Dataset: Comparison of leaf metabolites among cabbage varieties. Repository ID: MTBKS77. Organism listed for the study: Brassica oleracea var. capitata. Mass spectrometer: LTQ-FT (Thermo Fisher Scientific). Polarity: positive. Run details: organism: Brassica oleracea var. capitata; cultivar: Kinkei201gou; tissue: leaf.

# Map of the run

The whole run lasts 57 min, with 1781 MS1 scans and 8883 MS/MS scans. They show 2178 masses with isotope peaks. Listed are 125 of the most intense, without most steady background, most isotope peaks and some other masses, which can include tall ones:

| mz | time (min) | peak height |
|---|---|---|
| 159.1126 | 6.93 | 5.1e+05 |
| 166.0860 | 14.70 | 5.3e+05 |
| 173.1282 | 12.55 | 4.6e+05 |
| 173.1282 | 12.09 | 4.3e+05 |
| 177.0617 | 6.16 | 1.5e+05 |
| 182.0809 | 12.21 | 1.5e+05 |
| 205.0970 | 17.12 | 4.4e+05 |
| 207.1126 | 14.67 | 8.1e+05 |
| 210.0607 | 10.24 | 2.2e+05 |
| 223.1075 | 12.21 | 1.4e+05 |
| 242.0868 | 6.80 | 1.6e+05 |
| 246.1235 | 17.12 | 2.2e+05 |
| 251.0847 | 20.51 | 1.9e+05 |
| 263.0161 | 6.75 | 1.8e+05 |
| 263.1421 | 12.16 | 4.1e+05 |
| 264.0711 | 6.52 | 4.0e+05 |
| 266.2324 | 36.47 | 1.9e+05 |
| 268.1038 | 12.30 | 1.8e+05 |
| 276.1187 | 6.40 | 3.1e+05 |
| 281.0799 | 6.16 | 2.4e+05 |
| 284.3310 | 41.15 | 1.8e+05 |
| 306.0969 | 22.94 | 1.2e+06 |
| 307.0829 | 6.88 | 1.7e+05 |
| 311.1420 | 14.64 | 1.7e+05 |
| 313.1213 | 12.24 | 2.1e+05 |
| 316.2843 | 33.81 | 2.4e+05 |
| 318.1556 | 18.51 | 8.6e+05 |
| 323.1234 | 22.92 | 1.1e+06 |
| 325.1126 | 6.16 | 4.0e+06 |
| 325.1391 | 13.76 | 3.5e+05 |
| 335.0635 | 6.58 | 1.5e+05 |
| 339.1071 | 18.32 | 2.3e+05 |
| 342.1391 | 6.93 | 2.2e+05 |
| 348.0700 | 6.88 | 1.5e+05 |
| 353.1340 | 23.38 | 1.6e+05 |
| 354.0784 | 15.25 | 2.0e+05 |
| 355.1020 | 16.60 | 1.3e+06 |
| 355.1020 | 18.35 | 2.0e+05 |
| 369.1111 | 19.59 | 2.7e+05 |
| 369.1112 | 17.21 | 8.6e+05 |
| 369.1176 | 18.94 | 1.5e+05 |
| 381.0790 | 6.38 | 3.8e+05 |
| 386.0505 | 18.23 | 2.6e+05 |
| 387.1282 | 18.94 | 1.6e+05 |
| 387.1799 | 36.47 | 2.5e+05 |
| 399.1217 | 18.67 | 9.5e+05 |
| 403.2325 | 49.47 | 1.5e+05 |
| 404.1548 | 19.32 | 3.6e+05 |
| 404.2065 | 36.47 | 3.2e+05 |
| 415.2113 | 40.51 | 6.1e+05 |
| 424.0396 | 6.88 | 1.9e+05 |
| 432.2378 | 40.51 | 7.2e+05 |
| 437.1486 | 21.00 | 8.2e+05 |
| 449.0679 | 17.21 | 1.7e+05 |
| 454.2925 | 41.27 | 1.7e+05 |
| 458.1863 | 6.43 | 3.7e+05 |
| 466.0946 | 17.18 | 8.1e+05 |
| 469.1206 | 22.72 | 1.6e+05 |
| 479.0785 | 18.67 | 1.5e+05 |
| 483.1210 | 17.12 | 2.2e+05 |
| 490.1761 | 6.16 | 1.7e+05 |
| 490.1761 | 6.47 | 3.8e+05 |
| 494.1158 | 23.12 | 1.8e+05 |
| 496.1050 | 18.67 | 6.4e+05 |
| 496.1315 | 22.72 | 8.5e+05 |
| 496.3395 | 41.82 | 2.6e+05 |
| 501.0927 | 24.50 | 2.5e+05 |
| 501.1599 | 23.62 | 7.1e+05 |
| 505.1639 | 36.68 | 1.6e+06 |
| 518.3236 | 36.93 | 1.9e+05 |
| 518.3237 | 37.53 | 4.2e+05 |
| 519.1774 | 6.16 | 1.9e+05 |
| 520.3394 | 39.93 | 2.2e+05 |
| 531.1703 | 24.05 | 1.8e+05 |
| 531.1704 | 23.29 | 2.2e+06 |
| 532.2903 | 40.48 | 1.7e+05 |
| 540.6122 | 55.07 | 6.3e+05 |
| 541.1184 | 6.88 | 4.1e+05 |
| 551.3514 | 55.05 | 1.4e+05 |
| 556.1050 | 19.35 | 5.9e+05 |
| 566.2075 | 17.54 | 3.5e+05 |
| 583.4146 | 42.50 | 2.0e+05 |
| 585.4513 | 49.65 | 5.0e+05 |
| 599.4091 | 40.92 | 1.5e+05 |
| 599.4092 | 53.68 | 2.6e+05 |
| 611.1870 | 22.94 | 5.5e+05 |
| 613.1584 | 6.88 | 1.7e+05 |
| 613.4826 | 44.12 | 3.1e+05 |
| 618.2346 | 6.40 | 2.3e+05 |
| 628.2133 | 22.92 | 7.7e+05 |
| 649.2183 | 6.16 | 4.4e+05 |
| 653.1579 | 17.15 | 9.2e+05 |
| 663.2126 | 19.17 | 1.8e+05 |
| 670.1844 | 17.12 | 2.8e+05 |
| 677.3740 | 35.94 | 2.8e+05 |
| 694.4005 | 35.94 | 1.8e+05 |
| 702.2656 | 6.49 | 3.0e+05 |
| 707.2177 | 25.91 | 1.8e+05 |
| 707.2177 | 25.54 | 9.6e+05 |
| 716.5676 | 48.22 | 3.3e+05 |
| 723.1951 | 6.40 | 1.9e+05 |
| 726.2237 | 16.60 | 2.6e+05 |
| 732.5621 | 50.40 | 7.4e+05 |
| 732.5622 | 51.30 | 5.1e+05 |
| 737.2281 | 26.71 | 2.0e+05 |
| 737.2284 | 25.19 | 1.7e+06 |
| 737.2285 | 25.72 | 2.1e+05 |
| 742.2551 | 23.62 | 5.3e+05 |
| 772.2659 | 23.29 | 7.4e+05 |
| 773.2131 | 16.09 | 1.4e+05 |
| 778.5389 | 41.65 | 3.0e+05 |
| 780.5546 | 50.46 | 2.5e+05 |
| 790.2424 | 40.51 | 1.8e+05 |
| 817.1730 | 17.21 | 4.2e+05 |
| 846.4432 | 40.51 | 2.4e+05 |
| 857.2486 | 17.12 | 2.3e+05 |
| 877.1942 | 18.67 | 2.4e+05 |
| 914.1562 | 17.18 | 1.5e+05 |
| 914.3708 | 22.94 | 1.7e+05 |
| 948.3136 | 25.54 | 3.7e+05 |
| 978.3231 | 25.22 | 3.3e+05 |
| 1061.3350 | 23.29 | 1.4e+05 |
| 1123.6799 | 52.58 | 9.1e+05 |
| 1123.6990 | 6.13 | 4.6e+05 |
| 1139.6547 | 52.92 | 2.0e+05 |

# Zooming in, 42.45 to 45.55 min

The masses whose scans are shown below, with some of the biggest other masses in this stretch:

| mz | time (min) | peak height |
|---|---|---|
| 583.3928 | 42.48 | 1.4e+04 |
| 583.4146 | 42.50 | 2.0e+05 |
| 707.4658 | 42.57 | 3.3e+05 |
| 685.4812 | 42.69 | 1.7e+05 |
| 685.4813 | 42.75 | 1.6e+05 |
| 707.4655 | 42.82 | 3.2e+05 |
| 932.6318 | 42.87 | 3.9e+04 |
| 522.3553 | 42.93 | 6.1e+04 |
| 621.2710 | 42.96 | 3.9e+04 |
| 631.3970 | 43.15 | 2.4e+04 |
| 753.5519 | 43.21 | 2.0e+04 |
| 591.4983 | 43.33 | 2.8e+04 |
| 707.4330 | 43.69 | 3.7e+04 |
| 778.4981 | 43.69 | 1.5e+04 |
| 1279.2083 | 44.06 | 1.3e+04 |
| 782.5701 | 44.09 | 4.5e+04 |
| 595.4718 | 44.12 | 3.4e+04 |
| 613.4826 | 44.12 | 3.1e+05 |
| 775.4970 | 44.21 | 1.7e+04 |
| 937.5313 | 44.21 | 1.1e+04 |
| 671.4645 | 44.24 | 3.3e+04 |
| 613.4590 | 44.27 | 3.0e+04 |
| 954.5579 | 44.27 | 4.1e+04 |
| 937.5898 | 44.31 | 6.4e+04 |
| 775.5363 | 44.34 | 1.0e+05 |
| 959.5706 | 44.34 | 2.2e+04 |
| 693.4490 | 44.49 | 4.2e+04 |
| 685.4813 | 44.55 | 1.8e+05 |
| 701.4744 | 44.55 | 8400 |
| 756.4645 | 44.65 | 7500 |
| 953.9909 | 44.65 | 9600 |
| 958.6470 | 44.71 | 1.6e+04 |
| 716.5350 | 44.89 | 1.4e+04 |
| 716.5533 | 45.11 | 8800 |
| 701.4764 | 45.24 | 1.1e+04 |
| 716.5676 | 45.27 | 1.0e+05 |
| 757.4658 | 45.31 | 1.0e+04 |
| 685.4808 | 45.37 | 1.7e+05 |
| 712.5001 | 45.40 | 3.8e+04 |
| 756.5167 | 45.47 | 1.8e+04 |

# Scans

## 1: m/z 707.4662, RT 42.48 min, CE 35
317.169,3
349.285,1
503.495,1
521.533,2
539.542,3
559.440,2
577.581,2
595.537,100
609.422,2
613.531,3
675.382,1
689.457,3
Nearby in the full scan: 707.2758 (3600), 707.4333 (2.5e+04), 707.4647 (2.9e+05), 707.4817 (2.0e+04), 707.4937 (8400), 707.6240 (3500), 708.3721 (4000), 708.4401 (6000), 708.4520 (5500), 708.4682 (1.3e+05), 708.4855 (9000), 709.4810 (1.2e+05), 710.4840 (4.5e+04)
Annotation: Best ion formula, uncertain: C38H69NaO8P+. Another ion of the same compound would help confirm this. Much of the strong signal is not assigned to this ion.

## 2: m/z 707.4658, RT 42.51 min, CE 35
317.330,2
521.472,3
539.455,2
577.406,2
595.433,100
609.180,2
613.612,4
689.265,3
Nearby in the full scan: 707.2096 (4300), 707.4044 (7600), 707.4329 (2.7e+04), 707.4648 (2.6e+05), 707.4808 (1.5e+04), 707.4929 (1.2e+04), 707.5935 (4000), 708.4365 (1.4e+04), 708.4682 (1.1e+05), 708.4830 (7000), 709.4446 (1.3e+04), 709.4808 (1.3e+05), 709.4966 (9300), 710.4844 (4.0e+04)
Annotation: A weak lead: PA 35:3, C38H69O8P, [M+Na]+. Another ion of the same compound would help confirm this. Confidence 0.66.

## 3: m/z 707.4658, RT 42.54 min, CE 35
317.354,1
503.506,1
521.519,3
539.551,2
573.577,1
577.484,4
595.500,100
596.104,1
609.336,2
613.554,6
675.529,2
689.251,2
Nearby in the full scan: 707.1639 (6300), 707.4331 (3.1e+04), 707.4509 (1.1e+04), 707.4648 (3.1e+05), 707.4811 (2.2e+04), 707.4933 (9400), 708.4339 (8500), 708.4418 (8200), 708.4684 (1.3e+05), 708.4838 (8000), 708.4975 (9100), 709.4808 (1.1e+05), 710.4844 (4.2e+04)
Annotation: Best ion formula, uncertain: C38H69NaO8P+. Another ion of the same compound would help confirm this. Much of the strong signal is not assigned to this ion.

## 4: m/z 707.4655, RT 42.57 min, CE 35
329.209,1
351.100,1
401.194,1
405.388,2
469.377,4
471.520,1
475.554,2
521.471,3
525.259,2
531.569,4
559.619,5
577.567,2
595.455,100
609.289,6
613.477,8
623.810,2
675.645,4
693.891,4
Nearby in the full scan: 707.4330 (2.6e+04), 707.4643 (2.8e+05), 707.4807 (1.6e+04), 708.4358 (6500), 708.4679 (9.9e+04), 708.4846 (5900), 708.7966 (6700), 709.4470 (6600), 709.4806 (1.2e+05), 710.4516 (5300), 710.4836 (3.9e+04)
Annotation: Best ion formula, uncertain: C38H69NaO8P+. Another ion of the same compound would help confirm this.

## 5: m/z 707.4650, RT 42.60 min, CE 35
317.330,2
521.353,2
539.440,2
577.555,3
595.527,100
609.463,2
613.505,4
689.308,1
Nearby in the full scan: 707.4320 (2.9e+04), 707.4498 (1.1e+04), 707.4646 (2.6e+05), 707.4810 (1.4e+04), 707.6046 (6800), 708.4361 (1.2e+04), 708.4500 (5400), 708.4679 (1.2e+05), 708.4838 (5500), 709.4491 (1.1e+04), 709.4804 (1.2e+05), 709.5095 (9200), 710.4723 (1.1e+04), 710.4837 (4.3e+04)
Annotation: Best ion formula, uncertain: C38H69NaO8P+. Another ion of the same compound would help confirm this. Much of the strong signal is not assigned to this ion.

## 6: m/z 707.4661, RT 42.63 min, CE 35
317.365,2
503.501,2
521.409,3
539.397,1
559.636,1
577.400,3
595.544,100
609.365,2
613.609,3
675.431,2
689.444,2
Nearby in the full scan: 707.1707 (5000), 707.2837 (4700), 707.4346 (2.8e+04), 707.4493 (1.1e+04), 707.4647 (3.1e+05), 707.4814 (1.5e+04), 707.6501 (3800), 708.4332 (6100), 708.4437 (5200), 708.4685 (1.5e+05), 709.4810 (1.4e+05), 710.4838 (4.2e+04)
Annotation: Best ion formula, uncertain: C38H69NaO8P+. Another ion of the same compound would help confirm this. Much of the strong signal is not assigned to this ion.

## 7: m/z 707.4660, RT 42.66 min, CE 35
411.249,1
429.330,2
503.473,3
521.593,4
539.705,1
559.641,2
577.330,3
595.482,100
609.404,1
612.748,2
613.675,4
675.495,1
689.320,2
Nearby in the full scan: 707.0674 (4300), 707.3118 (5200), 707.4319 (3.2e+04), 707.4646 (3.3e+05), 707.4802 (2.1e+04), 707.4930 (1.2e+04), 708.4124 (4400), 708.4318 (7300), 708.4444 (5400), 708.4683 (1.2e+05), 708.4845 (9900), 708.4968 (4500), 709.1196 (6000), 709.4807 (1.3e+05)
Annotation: Best ion formula, uncertain: C38H69NaO8P+. Another ion of the same compound would help confirm this.

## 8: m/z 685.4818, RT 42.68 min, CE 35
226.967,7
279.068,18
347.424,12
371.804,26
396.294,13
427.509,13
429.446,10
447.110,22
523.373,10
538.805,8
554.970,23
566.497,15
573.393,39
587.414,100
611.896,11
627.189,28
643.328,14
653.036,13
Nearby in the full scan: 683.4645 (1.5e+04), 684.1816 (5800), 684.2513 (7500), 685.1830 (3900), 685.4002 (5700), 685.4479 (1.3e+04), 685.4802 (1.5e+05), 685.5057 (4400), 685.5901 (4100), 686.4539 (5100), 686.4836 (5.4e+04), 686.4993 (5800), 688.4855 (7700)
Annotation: Best ion formula, uncertain: C38H70O8P+. A better scan would help confirm this. Much of the strong signal is not assigned to this ion.

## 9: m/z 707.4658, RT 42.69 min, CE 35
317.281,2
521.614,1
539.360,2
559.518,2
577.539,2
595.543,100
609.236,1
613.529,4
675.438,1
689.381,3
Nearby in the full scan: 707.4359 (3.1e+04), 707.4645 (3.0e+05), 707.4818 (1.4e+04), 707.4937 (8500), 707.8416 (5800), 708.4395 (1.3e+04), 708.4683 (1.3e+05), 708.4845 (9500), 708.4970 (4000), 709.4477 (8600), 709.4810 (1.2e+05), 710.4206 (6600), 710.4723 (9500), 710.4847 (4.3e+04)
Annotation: Best ion formula, uncertain: C38H69NaO8P+. Another ion of the same compound would help confirm this. Much of the strong signal is not assigned to this ion.

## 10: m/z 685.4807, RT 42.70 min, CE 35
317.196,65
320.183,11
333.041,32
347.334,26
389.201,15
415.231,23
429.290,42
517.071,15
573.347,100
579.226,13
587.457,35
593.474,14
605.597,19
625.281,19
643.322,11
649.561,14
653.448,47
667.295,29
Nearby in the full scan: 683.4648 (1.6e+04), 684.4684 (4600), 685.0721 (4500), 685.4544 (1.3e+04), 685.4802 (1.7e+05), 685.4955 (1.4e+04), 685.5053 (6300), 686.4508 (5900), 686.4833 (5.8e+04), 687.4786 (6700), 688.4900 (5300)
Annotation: Best ion formula, uncertain: C38H70O8P+. A better scan would help confirm this. Much of the strong signal is not assigned to this ion.

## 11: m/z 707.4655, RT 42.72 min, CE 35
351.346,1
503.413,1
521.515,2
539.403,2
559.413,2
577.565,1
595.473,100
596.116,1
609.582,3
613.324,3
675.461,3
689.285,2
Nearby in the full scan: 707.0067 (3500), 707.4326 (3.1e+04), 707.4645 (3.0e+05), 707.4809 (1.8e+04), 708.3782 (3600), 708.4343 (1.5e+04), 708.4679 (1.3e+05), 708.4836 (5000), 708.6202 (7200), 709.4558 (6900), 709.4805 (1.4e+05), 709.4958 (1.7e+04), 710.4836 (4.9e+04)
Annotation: Best ion formula, uncertain: C38H69NaO8P+. Another ion of the same compound would help confirm this.

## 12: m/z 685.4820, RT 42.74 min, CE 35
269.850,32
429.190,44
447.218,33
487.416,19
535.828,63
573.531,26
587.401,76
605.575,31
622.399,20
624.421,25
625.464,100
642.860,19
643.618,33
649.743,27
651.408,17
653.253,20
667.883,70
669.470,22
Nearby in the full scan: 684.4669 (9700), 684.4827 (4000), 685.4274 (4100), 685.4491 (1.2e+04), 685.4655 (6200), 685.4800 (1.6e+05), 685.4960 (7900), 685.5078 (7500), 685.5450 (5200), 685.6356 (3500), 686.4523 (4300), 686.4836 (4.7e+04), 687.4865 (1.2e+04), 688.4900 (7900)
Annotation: Best ion formula, uncertain: C38H70O8P+. A better scan would help confirm this. Much of the strong signal is not assigned to this ion.

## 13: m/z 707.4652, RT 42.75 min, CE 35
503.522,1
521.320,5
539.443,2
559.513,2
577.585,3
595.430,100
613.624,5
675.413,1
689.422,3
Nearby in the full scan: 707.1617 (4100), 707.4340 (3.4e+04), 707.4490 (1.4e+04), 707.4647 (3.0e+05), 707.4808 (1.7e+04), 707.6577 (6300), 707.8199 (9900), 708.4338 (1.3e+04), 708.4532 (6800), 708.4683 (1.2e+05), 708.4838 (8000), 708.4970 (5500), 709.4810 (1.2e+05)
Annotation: A weak lead: PA 35:3, C38H69O8P, [M+Na]+. Another ion of the same compound would help confirm this. Confidence 0.67.

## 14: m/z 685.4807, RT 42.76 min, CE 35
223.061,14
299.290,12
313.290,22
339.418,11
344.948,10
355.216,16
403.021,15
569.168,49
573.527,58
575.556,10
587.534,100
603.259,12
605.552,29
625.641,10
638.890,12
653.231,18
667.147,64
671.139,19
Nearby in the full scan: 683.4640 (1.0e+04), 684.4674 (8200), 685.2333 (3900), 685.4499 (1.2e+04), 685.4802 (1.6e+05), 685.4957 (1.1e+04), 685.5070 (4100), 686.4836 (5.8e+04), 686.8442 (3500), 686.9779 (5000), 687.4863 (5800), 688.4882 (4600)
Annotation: Best ion formula, uncertain: C38H70O8P+. A better scan would help confirm this. Much of the strong signal is not assigned to this ion.

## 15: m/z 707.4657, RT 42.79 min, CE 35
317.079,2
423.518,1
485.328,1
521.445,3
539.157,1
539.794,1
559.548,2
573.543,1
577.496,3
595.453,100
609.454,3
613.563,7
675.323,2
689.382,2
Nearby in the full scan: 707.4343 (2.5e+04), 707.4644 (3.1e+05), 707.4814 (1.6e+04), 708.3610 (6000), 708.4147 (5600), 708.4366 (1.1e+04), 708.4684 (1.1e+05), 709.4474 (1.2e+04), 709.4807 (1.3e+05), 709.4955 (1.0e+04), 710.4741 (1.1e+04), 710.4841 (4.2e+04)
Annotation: Best ion formula, uncertain: C38H69NaO8P+. Another ion of the same compound would help confirm this.

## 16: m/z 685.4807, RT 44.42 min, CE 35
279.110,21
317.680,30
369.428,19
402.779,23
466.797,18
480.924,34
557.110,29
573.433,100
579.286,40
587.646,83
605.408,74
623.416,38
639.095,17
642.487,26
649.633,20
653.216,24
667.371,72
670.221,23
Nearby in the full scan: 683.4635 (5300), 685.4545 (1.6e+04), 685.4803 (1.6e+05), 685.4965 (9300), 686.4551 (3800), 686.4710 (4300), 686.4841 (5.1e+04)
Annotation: Best ion formula, uncertain: C38H70O8P+. A better scan would help confirm this. Much of the strong signal is not assigned to this ion.

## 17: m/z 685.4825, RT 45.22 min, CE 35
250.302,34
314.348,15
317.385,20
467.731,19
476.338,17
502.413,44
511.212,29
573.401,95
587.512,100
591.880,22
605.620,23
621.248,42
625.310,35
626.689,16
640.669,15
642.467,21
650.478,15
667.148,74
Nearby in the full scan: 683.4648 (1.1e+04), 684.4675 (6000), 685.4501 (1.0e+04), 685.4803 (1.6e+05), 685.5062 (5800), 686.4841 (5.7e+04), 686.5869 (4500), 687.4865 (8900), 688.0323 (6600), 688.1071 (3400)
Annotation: Best ion formula, uncertain: C38H70O8P+. A better scan would help confirm this. Much of the strong signal is not assigned to this ion.

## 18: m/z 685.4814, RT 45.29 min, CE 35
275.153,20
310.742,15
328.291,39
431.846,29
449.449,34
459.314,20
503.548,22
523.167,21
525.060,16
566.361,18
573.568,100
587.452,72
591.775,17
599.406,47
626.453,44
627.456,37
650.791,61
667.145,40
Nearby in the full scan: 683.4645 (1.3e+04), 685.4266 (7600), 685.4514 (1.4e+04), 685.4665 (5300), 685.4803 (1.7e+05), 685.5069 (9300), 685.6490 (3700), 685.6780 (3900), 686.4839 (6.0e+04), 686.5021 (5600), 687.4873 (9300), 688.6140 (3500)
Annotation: Best ion formula, uncertain: C38H70O8P+. A better scan would help confirm this. Much of the strong signal is not assigned to this ion.

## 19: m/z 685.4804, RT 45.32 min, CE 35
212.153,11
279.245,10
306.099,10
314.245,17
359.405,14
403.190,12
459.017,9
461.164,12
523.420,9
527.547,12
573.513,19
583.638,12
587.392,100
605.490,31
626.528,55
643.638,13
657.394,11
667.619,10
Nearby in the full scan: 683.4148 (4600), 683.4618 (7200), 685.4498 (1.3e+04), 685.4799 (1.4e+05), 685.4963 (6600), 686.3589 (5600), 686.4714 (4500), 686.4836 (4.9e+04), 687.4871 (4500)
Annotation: Best ion formula, uncertain: C38H70O8P+. A better scan would help confirm this. Much of the strong signal is not assigned to this ion.

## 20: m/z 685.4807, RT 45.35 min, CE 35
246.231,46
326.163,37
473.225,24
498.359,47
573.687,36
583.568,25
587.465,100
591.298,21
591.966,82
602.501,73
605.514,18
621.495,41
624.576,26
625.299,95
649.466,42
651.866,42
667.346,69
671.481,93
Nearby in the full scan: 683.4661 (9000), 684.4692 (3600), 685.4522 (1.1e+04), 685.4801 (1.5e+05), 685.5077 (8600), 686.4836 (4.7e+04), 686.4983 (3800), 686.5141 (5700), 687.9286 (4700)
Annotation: Best ion formula, uncertain: C38H70O8P+. A better scan would help confirm this. Much of the strong signal is not assigned to this ion.

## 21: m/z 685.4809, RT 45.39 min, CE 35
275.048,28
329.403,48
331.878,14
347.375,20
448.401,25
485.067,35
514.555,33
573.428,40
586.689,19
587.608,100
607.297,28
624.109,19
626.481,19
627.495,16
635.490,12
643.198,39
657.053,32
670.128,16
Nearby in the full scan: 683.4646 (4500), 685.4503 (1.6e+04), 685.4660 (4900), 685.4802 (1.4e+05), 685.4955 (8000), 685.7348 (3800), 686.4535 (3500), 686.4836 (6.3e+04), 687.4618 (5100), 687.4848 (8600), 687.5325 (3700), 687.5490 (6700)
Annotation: Best ion formula, uncertain: C38H70O8P+. A better scan would help confirm this. Much of the strong signal is not assigned to this ion.

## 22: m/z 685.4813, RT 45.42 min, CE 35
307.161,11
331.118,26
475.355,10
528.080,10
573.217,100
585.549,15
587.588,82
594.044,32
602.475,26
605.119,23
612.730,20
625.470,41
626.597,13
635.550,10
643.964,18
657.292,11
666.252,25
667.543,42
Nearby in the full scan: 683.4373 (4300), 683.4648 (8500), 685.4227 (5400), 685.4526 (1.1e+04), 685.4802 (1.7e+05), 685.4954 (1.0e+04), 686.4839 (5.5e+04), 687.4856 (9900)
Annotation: Best ion formula, uncertain: C38H70O8P+. A better scan would help confirm this. Much of the strong signal is not assigned to this ion.

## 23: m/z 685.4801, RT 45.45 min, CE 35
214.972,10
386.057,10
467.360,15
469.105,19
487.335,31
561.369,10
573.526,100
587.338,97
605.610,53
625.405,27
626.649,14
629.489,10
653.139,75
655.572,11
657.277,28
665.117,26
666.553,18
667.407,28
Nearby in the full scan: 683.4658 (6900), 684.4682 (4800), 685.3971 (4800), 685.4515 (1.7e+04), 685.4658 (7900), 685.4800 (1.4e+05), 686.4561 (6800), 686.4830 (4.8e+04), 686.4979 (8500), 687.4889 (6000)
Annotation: Best ion formula, uncertain: C38H70O8P+. A better scan would help confirm this. Much of the strong signal is not assigned to this ion.

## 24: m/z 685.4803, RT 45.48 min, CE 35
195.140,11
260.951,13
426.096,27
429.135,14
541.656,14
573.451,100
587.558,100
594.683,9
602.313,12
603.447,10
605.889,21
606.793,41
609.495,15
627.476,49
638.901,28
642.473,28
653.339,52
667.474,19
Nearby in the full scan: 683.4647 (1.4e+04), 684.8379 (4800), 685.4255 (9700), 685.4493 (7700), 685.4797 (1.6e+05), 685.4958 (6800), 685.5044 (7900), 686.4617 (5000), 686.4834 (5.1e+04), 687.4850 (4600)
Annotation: Best ion formula, uncertain: C38H70O8P+. A better scan would help confirm this. Much of the strong signal is not assigned to this ion.

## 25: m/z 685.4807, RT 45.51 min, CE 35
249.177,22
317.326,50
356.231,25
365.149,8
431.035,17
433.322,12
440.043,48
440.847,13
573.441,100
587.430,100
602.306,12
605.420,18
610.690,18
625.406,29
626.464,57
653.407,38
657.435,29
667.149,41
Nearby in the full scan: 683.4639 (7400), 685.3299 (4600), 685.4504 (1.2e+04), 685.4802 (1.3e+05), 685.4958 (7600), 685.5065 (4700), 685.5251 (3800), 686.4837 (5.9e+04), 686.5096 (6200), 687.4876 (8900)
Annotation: Best ion formula, uncertain: C38H70O8P+. A better scan would help confirm this.

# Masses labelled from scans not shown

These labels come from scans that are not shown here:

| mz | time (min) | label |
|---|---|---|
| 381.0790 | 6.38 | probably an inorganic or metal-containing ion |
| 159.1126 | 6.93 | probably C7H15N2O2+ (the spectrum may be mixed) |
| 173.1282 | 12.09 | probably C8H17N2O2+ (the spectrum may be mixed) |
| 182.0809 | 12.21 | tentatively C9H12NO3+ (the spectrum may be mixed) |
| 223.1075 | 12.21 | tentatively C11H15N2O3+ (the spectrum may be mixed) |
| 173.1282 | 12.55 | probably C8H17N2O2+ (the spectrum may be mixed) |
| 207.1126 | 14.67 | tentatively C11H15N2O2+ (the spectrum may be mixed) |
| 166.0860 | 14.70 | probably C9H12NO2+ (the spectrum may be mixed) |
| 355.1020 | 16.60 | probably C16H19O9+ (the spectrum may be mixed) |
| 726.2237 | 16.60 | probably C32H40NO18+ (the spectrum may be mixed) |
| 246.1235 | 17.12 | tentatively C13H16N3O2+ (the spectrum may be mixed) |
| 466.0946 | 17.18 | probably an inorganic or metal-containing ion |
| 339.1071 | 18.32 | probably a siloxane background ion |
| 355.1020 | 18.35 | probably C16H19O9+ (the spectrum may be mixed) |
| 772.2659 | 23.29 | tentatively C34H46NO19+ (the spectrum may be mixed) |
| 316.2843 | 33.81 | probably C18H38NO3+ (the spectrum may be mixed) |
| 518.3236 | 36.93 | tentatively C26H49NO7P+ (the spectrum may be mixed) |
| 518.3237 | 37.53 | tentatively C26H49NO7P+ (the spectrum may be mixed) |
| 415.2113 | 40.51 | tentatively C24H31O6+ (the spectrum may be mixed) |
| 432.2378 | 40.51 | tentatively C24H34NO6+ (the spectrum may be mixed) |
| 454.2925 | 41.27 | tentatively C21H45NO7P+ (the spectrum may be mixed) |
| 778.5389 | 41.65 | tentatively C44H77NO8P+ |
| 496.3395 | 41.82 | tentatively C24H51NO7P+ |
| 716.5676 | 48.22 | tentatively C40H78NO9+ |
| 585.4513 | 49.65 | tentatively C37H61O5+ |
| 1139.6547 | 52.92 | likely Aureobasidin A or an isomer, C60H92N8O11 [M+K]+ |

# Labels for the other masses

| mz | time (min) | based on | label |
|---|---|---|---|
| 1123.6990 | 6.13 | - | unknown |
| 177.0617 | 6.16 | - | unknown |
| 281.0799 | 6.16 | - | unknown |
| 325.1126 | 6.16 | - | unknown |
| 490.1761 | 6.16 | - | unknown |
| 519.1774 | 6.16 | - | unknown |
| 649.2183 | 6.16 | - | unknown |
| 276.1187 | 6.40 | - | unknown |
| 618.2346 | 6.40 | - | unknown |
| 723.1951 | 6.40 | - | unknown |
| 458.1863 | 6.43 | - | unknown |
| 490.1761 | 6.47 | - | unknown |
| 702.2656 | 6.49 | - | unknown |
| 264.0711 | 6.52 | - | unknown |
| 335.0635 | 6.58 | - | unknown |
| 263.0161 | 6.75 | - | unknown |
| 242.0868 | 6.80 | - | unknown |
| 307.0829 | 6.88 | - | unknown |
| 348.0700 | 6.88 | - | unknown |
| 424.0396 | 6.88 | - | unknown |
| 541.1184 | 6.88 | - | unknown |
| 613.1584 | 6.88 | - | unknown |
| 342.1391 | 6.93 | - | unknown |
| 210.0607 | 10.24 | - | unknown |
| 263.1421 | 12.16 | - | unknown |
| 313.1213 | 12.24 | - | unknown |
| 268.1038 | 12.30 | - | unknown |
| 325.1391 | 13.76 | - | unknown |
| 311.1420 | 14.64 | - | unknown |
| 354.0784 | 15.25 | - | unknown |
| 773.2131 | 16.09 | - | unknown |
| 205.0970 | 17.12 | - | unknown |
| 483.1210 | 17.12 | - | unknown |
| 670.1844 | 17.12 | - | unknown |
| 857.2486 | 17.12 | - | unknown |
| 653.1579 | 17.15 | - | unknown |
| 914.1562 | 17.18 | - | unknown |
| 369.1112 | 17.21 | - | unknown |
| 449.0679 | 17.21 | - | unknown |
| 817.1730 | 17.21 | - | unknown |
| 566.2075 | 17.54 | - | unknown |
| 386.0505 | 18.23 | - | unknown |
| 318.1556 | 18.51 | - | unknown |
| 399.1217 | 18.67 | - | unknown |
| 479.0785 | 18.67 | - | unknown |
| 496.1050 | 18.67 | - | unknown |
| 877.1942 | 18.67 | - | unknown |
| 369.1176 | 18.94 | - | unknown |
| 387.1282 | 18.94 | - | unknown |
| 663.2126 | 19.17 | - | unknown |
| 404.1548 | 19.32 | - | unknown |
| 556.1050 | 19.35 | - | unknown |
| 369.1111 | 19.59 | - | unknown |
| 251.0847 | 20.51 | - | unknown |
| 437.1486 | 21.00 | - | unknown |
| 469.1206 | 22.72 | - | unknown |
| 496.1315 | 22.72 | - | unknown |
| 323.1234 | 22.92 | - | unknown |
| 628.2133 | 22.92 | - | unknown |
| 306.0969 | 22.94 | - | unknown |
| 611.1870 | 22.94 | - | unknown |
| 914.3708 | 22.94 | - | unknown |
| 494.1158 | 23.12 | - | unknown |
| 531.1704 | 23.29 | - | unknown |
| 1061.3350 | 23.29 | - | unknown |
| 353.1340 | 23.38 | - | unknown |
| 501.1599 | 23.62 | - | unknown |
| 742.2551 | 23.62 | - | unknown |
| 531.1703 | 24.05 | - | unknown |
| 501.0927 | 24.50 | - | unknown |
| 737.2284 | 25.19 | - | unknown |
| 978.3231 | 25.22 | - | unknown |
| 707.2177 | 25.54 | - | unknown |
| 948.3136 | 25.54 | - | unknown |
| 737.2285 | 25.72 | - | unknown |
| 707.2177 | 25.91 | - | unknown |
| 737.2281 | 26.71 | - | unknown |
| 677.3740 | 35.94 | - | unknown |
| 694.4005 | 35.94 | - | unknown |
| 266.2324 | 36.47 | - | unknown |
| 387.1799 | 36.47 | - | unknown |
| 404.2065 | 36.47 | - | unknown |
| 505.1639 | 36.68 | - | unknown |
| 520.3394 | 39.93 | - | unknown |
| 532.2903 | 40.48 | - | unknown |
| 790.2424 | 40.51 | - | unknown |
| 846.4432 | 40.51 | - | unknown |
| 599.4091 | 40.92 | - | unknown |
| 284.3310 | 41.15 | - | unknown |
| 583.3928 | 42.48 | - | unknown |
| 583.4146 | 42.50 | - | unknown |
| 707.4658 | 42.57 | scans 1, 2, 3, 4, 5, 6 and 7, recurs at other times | tentatively PA 35:3, C38H69O8P [M+Na]+ (perhaps background, or a peak's tail) |
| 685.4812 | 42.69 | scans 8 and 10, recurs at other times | tentatively C38H70O8P+ (the spectrum may be mixed) (perhaps background, or a peak's tail) |
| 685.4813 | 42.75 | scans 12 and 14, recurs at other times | tentatively C38H70O8P+ (the spectrum may be mixed) (perhaps background, or a peak's tail) |
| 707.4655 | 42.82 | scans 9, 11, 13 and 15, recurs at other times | tentatively PA 35:3, C38H69O8P [M+Na]+ (perhaps background, or a peak's tail) |
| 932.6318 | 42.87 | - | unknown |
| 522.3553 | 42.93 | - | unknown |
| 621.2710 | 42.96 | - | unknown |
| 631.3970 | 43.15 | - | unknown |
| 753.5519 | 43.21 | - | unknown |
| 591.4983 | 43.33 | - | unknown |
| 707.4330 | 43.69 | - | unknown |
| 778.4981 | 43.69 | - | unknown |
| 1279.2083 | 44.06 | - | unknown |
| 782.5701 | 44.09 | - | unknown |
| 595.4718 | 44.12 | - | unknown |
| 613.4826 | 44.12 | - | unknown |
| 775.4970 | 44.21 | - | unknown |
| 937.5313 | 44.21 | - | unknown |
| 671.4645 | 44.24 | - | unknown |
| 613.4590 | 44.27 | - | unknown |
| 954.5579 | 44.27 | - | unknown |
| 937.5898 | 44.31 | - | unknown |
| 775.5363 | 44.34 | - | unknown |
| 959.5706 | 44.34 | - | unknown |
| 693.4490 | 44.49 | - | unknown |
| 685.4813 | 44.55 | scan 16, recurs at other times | tentatively C38H70O8P+ (the spectrum may be mixed) (perhaps background, or a peak's tail) |
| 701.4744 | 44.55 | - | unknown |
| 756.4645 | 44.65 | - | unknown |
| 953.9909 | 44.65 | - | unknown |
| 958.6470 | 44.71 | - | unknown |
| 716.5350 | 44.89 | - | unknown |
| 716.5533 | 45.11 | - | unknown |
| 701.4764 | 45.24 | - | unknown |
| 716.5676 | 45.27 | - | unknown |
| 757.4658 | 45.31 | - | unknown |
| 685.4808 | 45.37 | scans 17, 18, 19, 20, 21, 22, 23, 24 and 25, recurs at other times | tentatively C38H70O8P+ (the spectrum may be mixed) (perhaps background, or a peak's tail) |
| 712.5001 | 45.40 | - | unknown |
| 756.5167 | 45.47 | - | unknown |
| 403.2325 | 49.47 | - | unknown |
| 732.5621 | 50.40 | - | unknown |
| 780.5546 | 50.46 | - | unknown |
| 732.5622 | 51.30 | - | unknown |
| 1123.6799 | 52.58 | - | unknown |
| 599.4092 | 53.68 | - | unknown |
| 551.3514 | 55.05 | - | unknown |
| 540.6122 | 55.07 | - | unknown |